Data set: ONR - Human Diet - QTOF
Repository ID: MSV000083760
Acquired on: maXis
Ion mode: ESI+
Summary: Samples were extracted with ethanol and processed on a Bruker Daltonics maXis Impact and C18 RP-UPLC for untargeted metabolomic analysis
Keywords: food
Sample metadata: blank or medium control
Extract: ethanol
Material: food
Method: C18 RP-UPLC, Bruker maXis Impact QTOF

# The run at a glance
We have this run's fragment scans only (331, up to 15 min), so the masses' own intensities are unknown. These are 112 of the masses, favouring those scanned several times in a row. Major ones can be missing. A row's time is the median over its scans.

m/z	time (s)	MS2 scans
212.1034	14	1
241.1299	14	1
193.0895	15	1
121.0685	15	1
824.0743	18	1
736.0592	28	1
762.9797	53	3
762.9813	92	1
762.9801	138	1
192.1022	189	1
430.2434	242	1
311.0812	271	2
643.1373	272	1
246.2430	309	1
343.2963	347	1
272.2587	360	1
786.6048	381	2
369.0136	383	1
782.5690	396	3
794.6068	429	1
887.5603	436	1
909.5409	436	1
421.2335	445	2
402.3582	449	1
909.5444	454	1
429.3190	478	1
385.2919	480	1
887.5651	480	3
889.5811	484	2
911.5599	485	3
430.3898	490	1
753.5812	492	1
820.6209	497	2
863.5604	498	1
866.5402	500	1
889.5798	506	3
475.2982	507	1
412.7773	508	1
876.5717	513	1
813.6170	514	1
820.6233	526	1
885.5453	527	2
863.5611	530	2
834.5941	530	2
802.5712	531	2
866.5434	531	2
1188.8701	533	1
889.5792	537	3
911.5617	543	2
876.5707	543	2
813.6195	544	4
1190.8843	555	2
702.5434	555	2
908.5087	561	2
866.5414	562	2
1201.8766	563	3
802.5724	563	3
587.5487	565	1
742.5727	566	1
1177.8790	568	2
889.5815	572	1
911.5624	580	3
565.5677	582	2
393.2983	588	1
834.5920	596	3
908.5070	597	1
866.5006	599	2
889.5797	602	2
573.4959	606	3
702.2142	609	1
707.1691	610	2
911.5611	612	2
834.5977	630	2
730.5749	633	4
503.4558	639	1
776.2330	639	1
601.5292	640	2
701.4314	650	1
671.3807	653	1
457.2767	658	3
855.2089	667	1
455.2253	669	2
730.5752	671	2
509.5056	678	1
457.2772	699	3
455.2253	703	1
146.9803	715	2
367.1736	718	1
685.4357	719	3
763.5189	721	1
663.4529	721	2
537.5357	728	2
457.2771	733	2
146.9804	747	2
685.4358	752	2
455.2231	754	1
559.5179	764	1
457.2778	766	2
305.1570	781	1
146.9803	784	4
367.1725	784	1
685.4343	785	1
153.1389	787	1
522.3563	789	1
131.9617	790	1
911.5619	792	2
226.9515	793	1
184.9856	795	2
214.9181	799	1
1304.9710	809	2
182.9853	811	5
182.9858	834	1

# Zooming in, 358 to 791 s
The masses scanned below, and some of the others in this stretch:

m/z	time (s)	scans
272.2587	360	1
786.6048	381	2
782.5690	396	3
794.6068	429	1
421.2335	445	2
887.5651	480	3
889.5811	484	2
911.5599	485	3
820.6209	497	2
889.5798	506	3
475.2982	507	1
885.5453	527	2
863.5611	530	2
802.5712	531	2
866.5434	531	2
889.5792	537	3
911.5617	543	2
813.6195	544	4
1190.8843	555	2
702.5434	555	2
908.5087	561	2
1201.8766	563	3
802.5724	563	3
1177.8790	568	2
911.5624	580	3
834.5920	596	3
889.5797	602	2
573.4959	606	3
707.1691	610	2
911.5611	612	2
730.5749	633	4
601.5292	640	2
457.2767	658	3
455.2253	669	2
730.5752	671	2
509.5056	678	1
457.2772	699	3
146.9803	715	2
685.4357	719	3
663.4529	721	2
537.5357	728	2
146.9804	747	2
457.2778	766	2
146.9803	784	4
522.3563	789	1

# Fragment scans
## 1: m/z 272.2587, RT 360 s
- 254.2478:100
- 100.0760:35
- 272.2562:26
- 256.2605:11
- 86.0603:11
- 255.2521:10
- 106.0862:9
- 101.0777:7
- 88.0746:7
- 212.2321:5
C16H34NO2+; most likely C16H33NO2 as [M+H]+. No structure assigned. (p = 0.79).
Fragment ions:
272.2562 C16H34NO2+ precursor
254.2478 C16H32NO+ (H2O lost)
106.0862 C4H12NO2+ (C12H22 lost)
100.0760 C5H10NO+ (C11H24O lost)
86.0603 C4H8NO+ (C12H26O lost)
Chance of each structure for C16H33NO2 [M+H]+:
CCCCCCCCCCCCN1CCOC(O)C1 (in silico), p=11%
not listed, p=89%

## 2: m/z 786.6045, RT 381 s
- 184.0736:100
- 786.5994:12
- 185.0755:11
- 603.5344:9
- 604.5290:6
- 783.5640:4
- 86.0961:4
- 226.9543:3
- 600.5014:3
phosphatidylcholine; PC 36:2; C44H84NO8P; [M+H]+. Only the total of carbons and double bonds is known.
Fragment ions:
786.5994 C44H85NO8P+ precursor
604.5290 C38H70NO4+ (C6H15O4P lost)
603.5344 C39H71O4+ (C5H14NO4P lost)
86.0961 C5H12N+

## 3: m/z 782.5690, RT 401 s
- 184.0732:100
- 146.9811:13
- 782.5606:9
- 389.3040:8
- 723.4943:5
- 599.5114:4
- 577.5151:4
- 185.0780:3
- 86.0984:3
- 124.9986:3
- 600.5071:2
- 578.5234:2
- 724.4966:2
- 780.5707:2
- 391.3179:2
Composition C42H82NNaO8P+; not identified further. (p = 0.97). Likely class: Glycerophospholipids.
Fragment ions:
782.5606 C42H82NNaO8P+ precursor
723.4943 C39H73NaO8P+ (C3H9N lost)
146.9811 C2H5NaO4P+

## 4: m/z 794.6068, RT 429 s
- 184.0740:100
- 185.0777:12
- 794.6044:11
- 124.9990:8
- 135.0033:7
[M+H]+ of PC O-38:5, C46H84NO7P. (p = 0.93).
Fragment ions:
794.6044 C46H85NO7P+ precursor
124.9990 C2H6O4P+

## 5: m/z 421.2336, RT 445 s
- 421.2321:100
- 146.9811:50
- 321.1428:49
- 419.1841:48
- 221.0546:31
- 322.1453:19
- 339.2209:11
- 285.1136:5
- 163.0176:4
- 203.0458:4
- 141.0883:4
C18H39NaO7P+; most likely C18H39O7P as [M+Na]+. No structure assigned. (p = 0.95). Likely class: Organic phosphoric acids and derivatives.
Fragment ions:
421.2321 C18H39NaO7P+ precursor
321.1428 C12H27NaO6P+ (C6H12O lost)
221.0546 C6H15NaO5P+
146.9811 C2H5NaO4P+
141.0883 C6H14NaO2+
Chance of each structure for C18H39O7P [M+Na]+:
Tri(butoxyethyl)phosphate, CCCCOCCOP(=O)(OCCOCCCC)OCCOCCCC, p=16%
not listed, p=84%

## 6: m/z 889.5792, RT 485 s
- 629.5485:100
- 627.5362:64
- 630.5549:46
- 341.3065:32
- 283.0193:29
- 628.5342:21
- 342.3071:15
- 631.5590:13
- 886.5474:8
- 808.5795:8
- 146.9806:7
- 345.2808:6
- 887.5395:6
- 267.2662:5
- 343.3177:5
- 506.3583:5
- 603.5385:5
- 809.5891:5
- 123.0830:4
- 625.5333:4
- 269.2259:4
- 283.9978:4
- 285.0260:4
A weak lead: PI 38:3, C47H85O13P, [M+H]+. (p = 0.57).
Fragment ions:
629.5485 C41H73O4+
627.5362 C41H71O4+
341.3065 C21H41O3+

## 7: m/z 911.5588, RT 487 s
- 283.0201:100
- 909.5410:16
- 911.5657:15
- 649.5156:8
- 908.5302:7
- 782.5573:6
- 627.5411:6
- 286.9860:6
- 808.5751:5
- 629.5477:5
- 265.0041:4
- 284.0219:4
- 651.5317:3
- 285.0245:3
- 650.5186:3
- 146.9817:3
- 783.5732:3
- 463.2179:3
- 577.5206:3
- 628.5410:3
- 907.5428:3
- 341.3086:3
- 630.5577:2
Appears at about the same time as scan 6, and together they fit one molecule, C47H85O13P, as [M+H]+ there and [M+Na]+ here. The ion is then C47H85NaO13P+.
Fragment ions:
911.5657 C47H85NaO13P+ precursor
629.5477 C39H74NaO4+
283.0201 C6H13NaO9P+

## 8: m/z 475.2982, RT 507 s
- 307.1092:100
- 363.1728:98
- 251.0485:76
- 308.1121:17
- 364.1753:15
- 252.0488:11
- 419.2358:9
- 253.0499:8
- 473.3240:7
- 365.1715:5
C28H44O4P+; most likely C28H43O4P as [M+H]+. No structure assigned. (p = 0.90). Likely class: Organic phosphoric acids and derivatives.
Fragment ions:
419.2358 C24H36O4P+ (C4H8 lost)
363.1728 C20H28O4P+ (C8H16 lost)
307.1092 C16H20O4P+ (C12H24 lost)

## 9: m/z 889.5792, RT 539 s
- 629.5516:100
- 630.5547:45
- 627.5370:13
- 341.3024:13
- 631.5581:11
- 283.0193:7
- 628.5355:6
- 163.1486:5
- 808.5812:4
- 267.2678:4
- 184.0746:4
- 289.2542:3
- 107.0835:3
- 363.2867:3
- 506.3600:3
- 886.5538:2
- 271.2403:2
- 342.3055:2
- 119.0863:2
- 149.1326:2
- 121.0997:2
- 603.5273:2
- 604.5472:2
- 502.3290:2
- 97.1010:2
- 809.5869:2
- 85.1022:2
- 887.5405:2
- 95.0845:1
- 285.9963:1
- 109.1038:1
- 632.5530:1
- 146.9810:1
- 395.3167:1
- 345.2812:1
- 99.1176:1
A weak lead: PI 38:3, C47H85O13P, [M+H]+. (p = 0.57).
Fragment ions:
629.5516 C41H73O4+
627.5370 C41H71O4+
163.1486 C12H19+

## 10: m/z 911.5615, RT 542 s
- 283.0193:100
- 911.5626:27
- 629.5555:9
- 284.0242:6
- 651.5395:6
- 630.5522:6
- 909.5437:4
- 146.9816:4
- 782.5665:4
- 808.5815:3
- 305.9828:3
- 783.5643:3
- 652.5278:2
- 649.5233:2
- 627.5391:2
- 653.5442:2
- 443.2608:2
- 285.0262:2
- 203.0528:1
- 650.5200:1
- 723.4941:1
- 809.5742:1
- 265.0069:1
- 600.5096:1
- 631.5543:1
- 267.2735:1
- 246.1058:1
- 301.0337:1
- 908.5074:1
[M+Na]+ of PI 38:3, C47H85O13P. (p = 0.92).
Fragment ions:
911.5626 C47H85NaO13P+ precursor
651.5395 C36H75O9+
283.0193 C6H13NaO9P+

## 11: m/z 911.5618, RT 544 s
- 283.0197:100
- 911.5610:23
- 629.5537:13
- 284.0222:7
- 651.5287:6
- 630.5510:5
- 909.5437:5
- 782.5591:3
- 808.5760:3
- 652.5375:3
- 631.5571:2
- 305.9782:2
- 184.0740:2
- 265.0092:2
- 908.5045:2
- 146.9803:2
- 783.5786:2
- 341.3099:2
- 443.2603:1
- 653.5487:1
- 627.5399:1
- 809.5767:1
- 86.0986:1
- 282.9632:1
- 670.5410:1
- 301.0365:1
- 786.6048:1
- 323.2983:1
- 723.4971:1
C47H85NaO13P+; most likely C47H85O13P as [M+Na]+. No structure assigned. (p = 0.90). Likely class: Glycerophospholipids.
Fragment ions:
911.5610 C47H85NaO13P+ precursor
283.0197 C6H13NaO9P+

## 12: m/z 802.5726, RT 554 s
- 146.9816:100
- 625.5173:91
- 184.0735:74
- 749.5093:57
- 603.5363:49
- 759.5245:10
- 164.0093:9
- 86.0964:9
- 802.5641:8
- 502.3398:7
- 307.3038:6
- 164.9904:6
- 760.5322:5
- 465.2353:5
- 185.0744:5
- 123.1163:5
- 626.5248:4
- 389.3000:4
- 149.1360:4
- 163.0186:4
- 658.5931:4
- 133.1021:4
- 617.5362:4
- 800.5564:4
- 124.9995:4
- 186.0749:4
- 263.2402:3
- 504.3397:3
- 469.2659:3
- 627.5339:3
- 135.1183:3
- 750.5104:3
Probably PE O-40:5, C45H82NO7P, as [M+Na]+. This ion alone may not settle the call. (p = 0.90).
Fragment ions:
802.5641 C45H82NNaO7P+ precursor
603.5363 C39H71O4+ (C6H11NNaO3P lost)
164.0093 C2H8NNaO4P+
146.9816 C2H5NaO4P+
123.1163 C9H15+
86.0964 C5H12N+

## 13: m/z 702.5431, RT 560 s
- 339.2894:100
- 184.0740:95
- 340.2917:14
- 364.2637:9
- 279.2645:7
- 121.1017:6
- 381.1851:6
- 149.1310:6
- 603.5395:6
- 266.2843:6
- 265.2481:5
Composition C39H77NO7P+; not identified further. (p = 1.00). Likely class: Glycerophospholipids.
Fragment ions:
364.2637 C25H34NO+
339.2894 C21H39O3+
266.2843 C18H36N+
121.1017 C9H13+

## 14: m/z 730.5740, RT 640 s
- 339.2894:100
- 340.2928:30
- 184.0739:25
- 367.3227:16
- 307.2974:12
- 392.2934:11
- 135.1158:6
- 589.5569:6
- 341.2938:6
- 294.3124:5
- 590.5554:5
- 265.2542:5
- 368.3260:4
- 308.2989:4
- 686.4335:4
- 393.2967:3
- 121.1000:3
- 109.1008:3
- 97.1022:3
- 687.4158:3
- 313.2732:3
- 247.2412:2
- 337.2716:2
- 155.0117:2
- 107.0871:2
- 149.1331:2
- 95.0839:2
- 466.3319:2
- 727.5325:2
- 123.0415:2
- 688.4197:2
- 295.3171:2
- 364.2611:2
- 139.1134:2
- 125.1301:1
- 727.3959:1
Composition C41H81NO7P+; not identified further. (p = 0.99). Likely class: Glycerophospholipids.
Fragment ions:
589.5569 C39H73O3+ (C2H8NO4P lost)
367.3227 C26H41N+•
339.2894 C21H39O3+

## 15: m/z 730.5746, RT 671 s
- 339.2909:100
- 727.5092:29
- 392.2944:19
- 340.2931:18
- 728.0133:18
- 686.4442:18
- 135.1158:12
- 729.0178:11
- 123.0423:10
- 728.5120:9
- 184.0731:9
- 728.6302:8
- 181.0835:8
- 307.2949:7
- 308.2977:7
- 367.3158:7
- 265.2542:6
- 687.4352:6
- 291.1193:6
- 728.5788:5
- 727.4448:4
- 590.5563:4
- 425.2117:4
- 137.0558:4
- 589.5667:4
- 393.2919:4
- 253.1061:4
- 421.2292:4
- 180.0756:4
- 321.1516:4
Composition C41H81NO7P+; not identified further. (p = 1.00). Likely class: Glycerophospholipids.
Fragment ions:
392.2944 C27H38NO+
339.2909 C21H39O3+

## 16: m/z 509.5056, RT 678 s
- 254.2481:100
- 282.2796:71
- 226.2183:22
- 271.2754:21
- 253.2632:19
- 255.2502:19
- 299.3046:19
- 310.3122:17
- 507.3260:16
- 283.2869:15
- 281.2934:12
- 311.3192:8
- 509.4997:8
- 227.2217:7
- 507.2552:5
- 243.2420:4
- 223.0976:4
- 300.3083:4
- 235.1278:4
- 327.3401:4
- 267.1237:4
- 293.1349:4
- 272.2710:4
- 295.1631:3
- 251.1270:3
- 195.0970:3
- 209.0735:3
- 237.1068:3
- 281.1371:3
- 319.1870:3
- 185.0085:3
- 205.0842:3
C32H65N2O2+; most likely C32H64N2O2 as [M+H]+. No structure assigned. (p = 0.94). Likely class: Fatty Acyls.
Fragment ions:
509.4997 C32H65N2O2+ precursor
299.3046 C18H39N2O+
282.2796 C18H36NO+
271.2754 C16H35N2O+
254.2481 C16H32NO+
253.2632 C16H33N2+
Chance of each structure for C32H64N2O2 [M+H]+:
N-[2-(tetradecanoylamino)ethyl]hexadecanamide, CCCCCCCCCCCCCCCC(=O)NCCNC(=O)CCCCCCCCCCCCC, p=50%
not listed, p=50%

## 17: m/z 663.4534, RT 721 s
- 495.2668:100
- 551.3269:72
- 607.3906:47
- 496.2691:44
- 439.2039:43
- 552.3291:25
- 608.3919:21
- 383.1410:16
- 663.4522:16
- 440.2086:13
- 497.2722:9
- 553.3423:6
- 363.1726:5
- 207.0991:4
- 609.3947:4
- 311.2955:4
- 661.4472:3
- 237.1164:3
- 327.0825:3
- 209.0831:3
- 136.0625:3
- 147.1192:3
[M+H]+, C42H63O4P, CC(C)(C)c1ccc(OP(=O)(Oc2ccc(C(C)(C)C)cc2C(C)(C)C)Oc2ccc(C(C)(C)C)cc2C(C)(C)C)c(C(C)(C)C)c1, Tris(2,4-di-tert-butylphenyl)phosphate [level 2]. Class: Organic acids and derivatives / Organic phosphoric acids and derivatives.
Fragment ions:
607.3906 C38H56O4P+ (C4H8 lost)
551.3269 C34H48O4P+ (C8H16 lost)
495.2668 C30H40O4P+ (C12H24 lost)
439.2039 C26H32O4P+
383.1410 C22H24O4P+

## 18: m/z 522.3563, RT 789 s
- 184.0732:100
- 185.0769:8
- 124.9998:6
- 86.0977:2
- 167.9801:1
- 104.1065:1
Composition C26H53NO7P+; not identified further. (p = 1.00). Likely class: Glycerophospholipids.
Fragment ions:
124.9998 C2H6O4P+

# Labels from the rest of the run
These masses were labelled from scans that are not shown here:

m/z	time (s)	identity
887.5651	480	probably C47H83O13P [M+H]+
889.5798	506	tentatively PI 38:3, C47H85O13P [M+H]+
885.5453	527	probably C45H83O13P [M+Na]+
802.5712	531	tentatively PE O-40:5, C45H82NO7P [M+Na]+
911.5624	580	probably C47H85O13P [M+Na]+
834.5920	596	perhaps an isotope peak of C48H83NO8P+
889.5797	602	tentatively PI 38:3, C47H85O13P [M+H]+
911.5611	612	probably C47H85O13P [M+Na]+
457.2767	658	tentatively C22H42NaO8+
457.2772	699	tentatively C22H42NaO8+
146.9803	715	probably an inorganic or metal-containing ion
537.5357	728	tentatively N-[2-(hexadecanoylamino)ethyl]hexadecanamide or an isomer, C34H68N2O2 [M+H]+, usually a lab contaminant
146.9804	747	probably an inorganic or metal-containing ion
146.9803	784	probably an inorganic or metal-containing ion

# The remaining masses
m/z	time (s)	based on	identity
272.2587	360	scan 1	probably C16H33NO2 [M+H]+
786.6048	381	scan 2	PC 36:2, C44H84NO8P [M+H]+
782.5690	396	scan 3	C42H82NNaO8P+
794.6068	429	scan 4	PC O-38:5, C46H84NO7P [M+H]+
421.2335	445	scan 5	probably C18H39O7P [M+Na]+
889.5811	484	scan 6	tentatively PI 38:3, C47H85O13P [M+H]+
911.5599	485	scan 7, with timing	probably [M+Na]+ of the molecule that gives 889.5811 (tentatively PI 38:3)
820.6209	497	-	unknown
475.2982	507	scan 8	probably C28H43O4P [M+H]+
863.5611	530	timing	probably [M+H]+ of the molecule that gives 885.5453 (C45H83O13P)
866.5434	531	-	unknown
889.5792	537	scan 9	tentatively PI 38:3, C47H85O13P [M+H]+
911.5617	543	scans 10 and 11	PI 38:3, C47H85O13P [M+Na]+
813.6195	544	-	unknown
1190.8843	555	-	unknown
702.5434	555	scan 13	C39H77NO7P+
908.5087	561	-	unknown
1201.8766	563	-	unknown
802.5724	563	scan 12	likely PE O-40:5, C45H82NO7P [M+Na]+
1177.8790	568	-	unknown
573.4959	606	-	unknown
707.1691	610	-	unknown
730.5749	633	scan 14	C41H81NO7P+
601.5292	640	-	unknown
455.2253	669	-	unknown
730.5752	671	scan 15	C41H81NO7P+
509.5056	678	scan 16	probably C32H64N2O2 [M+H]+
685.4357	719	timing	probably [M+Na]+ of the molecule that gives 663.4529 (putatively Tris(2,4-di-tert-butylphenyl)phosphate), usually a lab contaminant
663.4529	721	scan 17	putatively Tris(2,4-di-tert-butylphenyl)phosphate, C42H63O4P [M+H]+, usually a lab contaminant
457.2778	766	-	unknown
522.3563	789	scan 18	C26H53NO7P+

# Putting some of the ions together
- At 484 s, 2 masses probably come from one molecule, tentatively PI 38:3 (C47H85O13P): 889.5811 [M+H]+ and 911.5599 [M+Na]+.
- At 527 s, 2 masses probably come from one molecule, C45H83O13P: 885.5453 [M+Na]+ and 863.5611 [M+H]+.
- At 721 s, 2 masses probably come from one molecule, putatively Tris(2,4-di-tert-butylphenyl)phosphate (C42H63O4P), usually a lab contaminant: 663.4529 [M+H]+ and 685.4357 [M+Na]+.